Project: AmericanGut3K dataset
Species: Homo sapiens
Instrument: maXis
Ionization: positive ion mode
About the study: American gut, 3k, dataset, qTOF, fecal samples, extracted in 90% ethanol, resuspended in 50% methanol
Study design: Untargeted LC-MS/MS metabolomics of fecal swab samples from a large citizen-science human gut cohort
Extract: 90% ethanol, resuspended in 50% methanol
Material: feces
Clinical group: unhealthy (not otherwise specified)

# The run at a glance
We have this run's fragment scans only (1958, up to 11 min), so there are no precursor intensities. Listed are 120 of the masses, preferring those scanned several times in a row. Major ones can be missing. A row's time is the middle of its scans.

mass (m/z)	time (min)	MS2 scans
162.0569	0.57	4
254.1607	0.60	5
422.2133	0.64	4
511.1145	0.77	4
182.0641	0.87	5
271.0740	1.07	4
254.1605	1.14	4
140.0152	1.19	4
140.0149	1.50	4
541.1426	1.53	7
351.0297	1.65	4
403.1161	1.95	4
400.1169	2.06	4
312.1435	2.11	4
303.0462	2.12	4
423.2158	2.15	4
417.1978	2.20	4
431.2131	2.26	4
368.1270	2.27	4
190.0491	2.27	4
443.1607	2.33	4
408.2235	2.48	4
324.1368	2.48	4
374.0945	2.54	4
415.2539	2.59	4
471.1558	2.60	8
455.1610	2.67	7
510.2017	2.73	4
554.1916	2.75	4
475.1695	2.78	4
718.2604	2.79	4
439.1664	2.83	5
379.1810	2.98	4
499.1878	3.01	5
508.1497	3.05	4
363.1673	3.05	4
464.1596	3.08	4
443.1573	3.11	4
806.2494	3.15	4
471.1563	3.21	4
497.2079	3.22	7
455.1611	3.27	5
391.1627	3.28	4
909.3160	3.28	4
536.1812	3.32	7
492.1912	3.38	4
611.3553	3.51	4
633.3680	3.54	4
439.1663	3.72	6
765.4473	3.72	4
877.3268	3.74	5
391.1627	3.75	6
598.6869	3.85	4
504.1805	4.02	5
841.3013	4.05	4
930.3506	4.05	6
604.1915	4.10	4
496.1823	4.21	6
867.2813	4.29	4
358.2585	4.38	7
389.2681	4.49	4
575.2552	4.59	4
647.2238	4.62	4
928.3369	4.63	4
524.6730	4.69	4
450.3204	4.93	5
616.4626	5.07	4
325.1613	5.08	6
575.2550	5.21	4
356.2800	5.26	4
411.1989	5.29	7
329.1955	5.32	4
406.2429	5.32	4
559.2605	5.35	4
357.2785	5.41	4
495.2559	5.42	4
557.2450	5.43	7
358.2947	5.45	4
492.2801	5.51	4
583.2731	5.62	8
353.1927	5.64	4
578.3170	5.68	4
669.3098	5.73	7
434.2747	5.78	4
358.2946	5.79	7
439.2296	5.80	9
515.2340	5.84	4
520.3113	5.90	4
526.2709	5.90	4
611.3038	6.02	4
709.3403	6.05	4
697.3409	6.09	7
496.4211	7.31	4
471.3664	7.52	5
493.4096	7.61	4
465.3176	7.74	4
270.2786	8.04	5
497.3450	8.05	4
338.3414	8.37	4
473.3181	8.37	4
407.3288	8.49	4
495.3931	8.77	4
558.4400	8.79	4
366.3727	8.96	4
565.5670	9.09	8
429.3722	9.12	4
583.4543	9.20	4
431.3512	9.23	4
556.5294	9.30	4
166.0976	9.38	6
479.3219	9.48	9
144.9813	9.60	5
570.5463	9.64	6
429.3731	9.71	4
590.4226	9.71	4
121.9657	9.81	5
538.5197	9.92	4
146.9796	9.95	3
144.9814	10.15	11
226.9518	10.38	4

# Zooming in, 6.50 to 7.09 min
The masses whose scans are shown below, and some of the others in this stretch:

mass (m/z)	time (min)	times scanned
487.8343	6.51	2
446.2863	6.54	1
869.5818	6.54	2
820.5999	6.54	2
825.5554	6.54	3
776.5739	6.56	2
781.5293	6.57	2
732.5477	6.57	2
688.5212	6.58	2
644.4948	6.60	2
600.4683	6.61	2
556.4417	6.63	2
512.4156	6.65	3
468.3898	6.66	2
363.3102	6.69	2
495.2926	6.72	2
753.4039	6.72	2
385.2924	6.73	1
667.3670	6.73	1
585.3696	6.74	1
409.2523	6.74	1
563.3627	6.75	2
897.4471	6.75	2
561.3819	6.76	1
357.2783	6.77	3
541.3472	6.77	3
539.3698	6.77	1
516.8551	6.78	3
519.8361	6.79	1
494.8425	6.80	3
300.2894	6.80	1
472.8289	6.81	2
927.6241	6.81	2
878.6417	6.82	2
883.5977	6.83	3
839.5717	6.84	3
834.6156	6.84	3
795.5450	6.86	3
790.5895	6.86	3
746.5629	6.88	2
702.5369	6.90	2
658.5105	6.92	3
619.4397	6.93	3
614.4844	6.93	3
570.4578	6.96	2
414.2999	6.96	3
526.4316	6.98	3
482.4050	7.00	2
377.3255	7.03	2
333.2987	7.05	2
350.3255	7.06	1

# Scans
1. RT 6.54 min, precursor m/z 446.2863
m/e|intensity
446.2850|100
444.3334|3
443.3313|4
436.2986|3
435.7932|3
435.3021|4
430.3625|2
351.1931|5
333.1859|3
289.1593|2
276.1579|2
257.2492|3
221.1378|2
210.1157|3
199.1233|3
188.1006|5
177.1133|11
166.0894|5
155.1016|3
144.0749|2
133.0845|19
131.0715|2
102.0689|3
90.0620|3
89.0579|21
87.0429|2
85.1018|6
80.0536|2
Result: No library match. Formula: undetermined. Small ions: 87.0429 C4H7O2+, 85.1018 C6H13+.

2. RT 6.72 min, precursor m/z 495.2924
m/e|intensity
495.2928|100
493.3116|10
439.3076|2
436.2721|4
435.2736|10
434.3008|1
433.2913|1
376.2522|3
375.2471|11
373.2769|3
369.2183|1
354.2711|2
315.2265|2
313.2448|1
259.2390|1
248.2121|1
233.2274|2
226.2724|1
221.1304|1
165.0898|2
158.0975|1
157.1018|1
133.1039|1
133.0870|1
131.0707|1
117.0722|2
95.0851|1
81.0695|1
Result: Ion formula probably C25H44NaO8+. This scan alone may not settle the call.

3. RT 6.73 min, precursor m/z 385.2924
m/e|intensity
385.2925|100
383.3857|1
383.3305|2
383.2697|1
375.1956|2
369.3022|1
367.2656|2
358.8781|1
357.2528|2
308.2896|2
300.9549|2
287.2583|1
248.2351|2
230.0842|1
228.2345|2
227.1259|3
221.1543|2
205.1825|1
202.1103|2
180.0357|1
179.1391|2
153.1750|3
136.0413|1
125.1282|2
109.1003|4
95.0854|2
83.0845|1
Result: Ion formula probably C22H41O5+. This scan alone may not settle the call.

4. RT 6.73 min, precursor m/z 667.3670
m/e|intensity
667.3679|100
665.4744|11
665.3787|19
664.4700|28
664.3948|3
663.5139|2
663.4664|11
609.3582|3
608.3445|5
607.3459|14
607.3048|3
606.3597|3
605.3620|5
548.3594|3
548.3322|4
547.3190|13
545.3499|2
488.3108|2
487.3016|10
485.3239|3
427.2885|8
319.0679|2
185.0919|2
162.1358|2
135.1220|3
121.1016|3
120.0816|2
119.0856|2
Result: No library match. Formula: undetermined. Precursor loses C2H4O2 to 607.3459, C6H12O6 to 487.3016. Small ions: 121.1016 C9H13+, 119.0856 C9H11+.

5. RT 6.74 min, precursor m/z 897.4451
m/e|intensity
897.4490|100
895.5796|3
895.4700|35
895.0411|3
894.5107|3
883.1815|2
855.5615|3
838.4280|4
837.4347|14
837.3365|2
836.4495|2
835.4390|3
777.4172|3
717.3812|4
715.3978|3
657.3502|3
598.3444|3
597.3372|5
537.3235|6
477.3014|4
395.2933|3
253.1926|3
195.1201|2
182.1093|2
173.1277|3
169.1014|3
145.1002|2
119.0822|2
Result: Ion formula probably C43H70NaO18+. This scan alone may not settle the call.

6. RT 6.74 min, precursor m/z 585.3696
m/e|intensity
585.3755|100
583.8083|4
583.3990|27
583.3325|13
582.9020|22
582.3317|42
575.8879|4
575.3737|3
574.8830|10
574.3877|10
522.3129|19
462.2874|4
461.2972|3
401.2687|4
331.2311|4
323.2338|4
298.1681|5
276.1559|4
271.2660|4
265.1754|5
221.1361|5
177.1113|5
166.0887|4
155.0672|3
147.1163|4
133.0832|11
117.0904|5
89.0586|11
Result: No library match. Formula: undetermined. Small ions: 147.1163 C11H15+, 89.0586 C4H9O2+.

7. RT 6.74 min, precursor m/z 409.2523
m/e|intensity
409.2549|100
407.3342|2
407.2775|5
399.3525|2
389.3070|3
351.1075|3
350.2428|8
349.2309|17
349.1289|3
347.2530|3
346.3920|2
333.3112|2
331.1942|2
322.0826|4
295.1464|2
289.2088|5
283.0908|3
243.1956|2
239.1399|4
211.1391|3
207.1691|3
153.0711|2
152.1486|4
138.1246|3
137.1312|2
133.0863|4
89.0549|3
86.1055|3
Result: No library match. Formula: undetermined. Precursor loses C2H4O2 to 349.2309. Small ions: 133.0863 C6H13O3+.

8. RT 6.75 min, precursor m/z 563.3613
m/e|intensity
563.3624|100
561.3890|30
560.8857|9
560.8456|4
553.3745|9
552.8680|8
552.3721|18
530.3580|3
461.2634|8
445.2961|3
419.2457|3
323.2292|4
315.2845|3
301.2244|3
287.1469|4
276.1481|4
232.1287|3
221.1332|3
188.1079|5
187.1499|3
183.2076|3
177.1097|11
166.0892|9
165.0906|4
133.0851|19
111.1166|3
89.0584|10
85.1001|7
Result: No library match. Formula: undetermined. Small ions: 111.1166 C8H15+, 85.1001 C6H13+.

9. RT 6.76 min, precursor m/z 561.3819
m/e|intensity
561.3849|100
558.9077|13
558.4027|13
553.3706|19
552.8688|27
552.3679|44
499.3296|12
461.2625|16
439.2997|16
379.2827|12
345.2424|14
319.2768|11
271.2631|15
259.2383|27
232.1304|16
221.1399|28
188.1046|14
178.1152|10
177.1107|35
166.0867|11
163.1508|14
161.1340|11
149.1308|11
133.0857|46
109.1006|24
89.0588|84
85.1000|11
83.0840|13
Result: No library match. Formula: undetermined. Small ions: 166.0867 C9H12NO2+, 109.1006 C8H13+, 89.0588 C4H9O2+, 85.1000 C6H13+.

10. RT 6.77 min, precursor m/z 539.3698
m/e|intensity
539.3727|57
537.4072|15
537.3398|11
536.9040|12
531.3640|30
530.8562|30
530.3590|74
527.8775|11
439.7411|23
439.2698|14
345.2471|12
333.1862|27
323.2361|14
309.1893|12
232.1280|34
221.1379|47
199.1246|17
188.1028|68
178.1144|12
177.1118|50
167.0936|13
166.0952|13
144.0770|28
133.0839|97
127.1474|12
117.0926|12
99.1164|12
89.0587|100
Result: Ion formula probably C27H53O10+. What was isolated is the M+2 isotope of that ion.

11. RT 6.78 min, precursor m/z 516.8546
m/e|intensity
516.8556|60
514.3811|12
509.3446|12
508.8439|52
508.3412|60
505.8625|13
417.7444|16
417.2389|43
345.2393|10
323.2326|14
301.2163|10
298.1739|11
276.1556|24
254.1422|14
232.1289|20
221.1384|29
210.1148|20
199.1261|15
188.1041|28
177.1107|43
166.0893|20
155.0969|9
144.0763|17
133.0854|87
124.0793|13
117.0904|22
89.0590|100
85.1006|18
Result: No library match. Formula: undetermined. Small ions: 89.0590 C4H9O2+, 85.1006 C6H13+.

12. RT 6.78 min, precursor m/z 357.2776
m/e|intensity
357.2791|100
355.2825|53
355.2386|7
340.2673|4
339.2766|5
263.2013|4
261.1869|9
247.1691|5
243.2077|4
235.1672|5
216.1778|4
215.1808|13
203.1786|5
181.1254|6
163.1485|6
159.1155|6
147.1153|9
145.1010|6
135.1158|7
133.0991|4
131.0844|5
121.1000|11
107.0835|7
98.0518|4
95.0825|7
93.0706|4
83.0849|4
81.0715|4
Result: Ion formula probably C24H37O2+.

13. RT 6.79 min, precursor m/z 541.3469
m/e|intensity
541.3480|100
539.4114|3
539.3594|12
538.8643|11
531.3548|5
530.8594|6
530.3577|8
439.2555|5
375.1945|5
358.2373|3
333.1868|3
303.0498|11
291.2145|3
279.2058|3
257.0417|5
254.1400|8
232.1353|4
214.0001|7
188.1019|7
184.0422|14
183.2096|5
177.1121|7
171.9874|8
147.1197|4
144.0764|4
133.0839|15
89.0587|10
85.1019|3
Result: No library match. Formula: undetermined. Small ions: 89.0587 C4H9O2+, 85.1019 C6H13+.

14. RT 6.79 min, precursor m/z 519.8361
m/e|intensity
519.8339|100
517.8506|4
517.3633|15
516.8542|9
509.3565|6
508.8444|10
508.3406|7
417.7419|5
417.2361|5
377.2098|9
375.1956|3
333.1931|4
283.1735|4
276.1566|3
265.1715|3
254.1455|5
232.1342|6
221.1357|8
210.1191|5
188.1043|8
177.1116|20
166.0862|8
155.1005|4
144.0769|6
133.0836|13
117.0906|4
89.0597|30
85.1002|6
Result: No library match. Formula: undetermined. Small ions: 89.0597 C4H9O2+, 85.1002 C6H13+.

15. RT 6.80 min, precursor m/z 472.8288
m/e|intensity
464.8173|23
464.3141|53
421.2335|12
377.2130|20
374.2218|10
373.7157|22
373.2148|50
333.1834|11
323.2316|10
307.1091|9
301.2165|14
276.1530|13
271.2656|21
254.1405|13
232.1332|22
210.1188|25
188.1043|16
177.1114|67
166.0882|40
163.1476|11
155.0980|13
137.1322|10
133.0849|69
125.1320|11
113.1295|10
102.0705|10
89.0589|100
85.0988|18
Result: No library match. Formula: undetermined. Small ions: 163.1476 C12H19+, 137.1322 C10H17+, 125.1320 C9H17+, 89.0589 C4H9O2+.

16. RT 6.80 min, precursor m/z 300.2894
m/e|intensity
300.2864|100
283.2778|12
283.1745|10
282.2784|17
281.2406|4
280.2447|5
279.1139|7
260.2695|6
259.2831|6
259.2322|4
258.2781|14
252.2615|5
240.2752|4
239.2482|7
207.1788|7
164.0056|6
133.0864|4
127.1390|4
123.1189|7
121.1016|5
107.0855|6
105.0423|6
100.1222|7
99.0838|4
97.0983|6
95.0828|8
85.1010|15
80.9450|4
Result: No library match. Candidate ion formulas, none certain: C18H38NO2+, score 0.51. If right, neutral C18H37NO2, [M+H]+. Under C18H38NO2+: peaks explained: 282.2784 C18H36NO+, 258.2781 C16H36NO+, 121.1016 C9H13+, 107.0855 C8H11+, 85.1010 C6H13+. Precursor loses H2O to 282.2784, C2H2O to 258.2781.

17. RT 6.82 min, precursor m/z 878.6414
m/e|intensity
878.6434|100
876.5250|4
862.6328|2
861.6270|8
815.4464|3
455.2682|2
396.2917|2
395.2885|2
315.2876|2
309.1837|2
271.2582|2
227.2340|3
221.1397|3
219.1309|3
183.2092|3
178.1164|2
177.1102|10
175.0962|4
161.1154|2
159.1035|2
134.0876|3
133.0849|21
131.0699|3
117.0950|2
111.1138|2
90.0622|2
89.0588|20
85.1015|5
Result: Ion formula probably C43H92NO16+.
Candidates for C43H88O16 [M+NH4]+, with the chance of each:
  CCCCCCCCCCCCCOCCOCCOCCOCCOCCOCCOCCOCCOCCOCCOCCOCCOCCOCCOCCO: 0.38
  something else: 0.62
Peak formulas, by exact mass:
  878.6434 C43H92NO16+ (precursor)
  315.2876 C19H39O3+
  309.1837 C21H25O2+
  221.1397 C13H19NO2+•
  183.2092 C13H27+
  175.0962 C8H15O4+
  159.1035 C11H13N+•
  133.0849 C6H13O3+
  131.0699 C6H11O3+
  89.0588 C4H9O2+
  85.1015 C6H13+

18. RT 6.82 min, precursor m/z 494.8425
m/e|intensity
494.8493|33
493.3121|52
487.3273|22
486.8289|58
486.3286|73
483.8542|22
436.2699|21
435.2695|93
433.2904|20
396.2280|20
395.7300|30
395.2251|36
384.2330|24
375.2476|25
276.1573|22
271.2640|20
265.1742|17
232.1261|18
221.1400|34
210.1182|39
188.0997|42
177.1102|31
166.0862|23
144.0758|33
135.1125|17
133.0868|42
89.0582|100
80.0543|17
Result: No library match. Formula: undetermined. Small ions: 144.0758 C5H10N3O2+, 135.1125 C5H15N2O2+.

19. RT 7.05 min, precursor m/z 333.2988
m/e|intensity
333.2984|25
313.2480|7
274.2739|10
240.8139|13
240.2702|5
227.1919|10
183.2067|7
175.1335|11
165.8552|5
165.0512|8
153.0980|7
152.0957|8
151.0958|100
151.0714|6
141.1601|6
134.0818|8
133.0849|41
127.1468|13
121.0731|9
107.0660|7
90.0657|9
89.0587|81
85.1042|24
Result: Likely formula C19H40O4 ([M+H]+, ion C19H41O4+). This scan alone may not settle the call.
Candidates for C19H40O4 [M+H]+, with the chance of each:
  2-[2-(2-tridecoxyethoxy)ethoxy]ethanol, CCCCCCCCCCCCCOCCOCCOCCO: 0.31
  2-[2-[2-(2-pentyloctoxy)ethoxy]ethoxy]ethanol, CCCCCCC(CCCCC)COCCOCCOCCO: 0.04
  2-[2-(2-tridecan-5-yloxyethoxy)ethoxy]ethanol, CCCCCCCCC(CCCC)OCCOCCOCCO: 0.03
  1-[2-[2-(2-hexoxyethoxy)ethoxy]ethoxy]heptane, CCCCCCCOCCOCCOCCOCCCCCC: 0.03
  2-[2-(2-tridecan-6-yloxyethoxy)ethoxy]ethanol, CCCCCCCC(CCCCC)OCCOCCOCCO: 0.03
  something else: 0.56
Peak formulas, by exact mass:
  333.2984 C19H41O4+ (precursor)
  175.1335 C9H19O3+ (loss of C10H22O)
  151.0958 C6H15O4+ (loss of C13H26)

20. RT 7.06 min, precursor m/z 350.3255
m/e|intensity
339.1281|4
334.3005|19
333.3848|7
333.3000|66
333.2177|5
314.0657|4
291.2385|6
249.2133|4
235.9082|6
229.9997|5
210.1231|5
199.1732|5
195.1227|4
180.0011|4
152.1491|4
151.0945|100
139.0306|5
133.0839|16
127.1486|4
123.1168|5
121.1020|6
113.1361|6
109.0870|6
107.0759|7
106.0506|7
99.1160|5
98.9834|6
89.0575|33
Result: Elutes with scan 19, and the two masses fit one molecule, C19H40O4, as [M+H]+ there and [M+NH4]+ here. The ion is then C19H44NO4+.

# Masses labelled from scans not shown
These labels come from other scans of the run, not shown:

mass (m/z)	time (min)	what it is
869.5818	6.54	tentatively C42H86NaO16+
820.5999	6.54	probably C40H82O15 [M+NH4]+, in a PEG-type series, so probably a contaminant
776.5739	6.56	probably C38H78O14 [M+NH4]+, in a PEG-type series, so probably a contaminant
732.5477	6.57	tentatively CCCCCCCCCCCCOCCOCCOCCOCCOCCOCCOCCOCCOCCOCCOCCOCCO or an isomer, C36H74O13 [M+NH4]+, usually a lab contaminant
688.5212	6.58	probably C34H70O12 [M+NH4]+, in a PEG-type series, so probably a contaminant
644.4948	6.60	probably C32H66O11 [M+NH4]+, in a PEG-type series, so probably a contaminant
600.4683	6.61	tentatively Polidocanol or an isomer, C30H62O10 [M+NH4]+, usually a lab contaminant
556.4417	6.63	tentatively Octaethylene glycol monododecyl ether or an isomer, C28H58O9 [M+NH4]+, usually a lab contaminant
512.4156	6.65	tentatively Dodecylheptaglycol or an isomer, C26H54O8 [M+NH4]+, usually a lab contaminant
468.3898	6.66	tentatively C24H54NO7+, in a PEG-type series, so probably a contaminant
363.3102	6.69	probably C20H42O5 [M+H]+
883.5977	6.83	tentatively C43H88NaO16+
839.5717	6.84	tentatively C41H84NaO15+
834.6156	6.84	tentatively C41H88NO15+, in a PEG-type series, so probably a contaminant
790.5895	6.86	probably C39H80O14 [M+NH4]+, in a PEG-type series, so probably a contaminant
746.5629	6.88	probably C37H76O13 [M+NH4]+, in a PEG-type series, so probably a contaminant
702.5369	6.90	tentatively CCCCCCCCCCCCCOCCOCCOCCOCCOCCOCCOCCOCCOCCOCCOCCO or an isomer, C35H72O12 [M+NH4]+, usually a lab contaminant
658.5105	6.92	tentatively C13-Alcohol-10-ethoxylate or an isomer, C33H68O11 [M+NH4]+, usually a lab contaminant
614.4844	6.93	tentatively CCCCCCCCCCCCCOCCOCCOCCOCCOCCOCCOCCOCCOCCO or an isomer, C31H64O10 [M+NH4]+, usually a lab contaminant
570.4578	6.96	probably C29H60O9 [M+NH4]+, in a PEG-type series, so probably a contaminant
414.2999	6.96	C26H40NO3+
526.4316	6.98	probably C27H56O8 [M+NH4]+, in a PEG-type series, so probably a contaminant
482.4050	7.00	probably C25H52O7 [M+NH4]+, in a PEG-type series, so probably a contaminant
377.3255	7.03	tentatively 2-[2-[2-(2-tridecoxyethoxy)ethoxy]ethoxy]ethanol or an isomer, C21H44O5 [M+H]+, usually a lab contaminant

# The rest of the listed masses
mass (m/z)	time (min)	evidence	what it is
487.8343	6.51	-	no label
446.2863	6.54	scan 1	no label
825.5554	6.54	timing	probably [M+Na]+ of the molecule that gives 820.5999 (C40H82O15), in a PEG-type series, so probably a contaminant
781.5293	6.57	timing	probably [M+Na]+ of the molecule that gives 776.5739 (C38H78O14), in a PEG-type series, so probably a contaminant
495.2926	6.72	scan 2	tentatively C25H44NaO8+
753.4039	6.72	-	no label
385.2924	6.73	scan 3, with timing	tentatively C22H41O5+, though it may just be [M+Na]+ of the molecule that gives 363.3102 (C20H42O5)
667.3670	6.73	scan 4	no label
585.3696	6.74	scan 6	no label
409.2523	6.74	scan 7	no label
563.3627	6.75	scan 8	no label
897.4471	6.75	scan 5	tentatively C43H70NaO18+
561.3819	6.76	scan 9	no label
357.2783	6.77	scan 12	tentatively C24H37O2+
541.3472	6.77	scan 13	no label
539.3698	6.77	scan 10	perhaps an isotope peak of C27H53O10+
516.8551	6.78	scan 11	no label
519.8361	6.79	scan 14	no label
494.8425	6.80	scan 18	no label
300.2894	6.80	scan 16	no label
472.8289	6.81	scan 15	no label
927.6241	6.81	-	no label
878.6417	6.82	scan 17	tentatively C43H92NO16+, in a PEG-type series, so probably a contaminant
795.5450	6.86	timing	probably [M+Na]+ of the molecule that gives 790.5895 (C39H80O14), in a PEG-type series, so probably a contaminant
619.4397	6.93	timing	probably [M+Na]+ of the molecule that gives 614.4844 (tentatively CCCCCCCCCCCCCOCCOCCOCCOCCOCCOCCOCCOCCOCCO or an isomer), usually a lab contaminant
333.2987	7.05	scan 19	probably C19H40O4 [M+H]+
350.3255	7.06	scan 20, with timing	probably [M+NH4]+ of the molecule that gives 333.2987 (C19H40O4)

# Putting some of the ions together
- At 6.54 min, 2 masses probably come from one molecule, C40H82O15, in a PEG-type series, so probably a contaminant: 820.5999 [M+NH4]+ and 825.5554 [M+Na]+.
- At 6.56 min, 2 masses probably come from one molecule, C38H78O14, in a PEG-type series, so probably a contaminant: 776.5739 [M+NH4]+ and 781.5293 [M+Na]+.
- At 6.86 min, 2 masses probably come from one molecule, C39H80O14, in a PEG-type series, so probably a contaminant: 790.5895 [M+NH4]+ and 795.5450 [M+Na]+.
- At 6.93 min, 2 masses probably come from one molecule, tentatively CCCCCCCCCCCCCOCCOCCOCCOCCOCCOCCOCCOCCOCCO or an isomer (C31H64O10), usually a lab contaminant: 614.4844 [M+NH4]+ and 619.4397 [M+Na]+.
- At 7.05 min, 2 masses probably come from one molecule, C19H40O4: 333.2987 [M+H]+ and 350.3255 [M+NH4]+.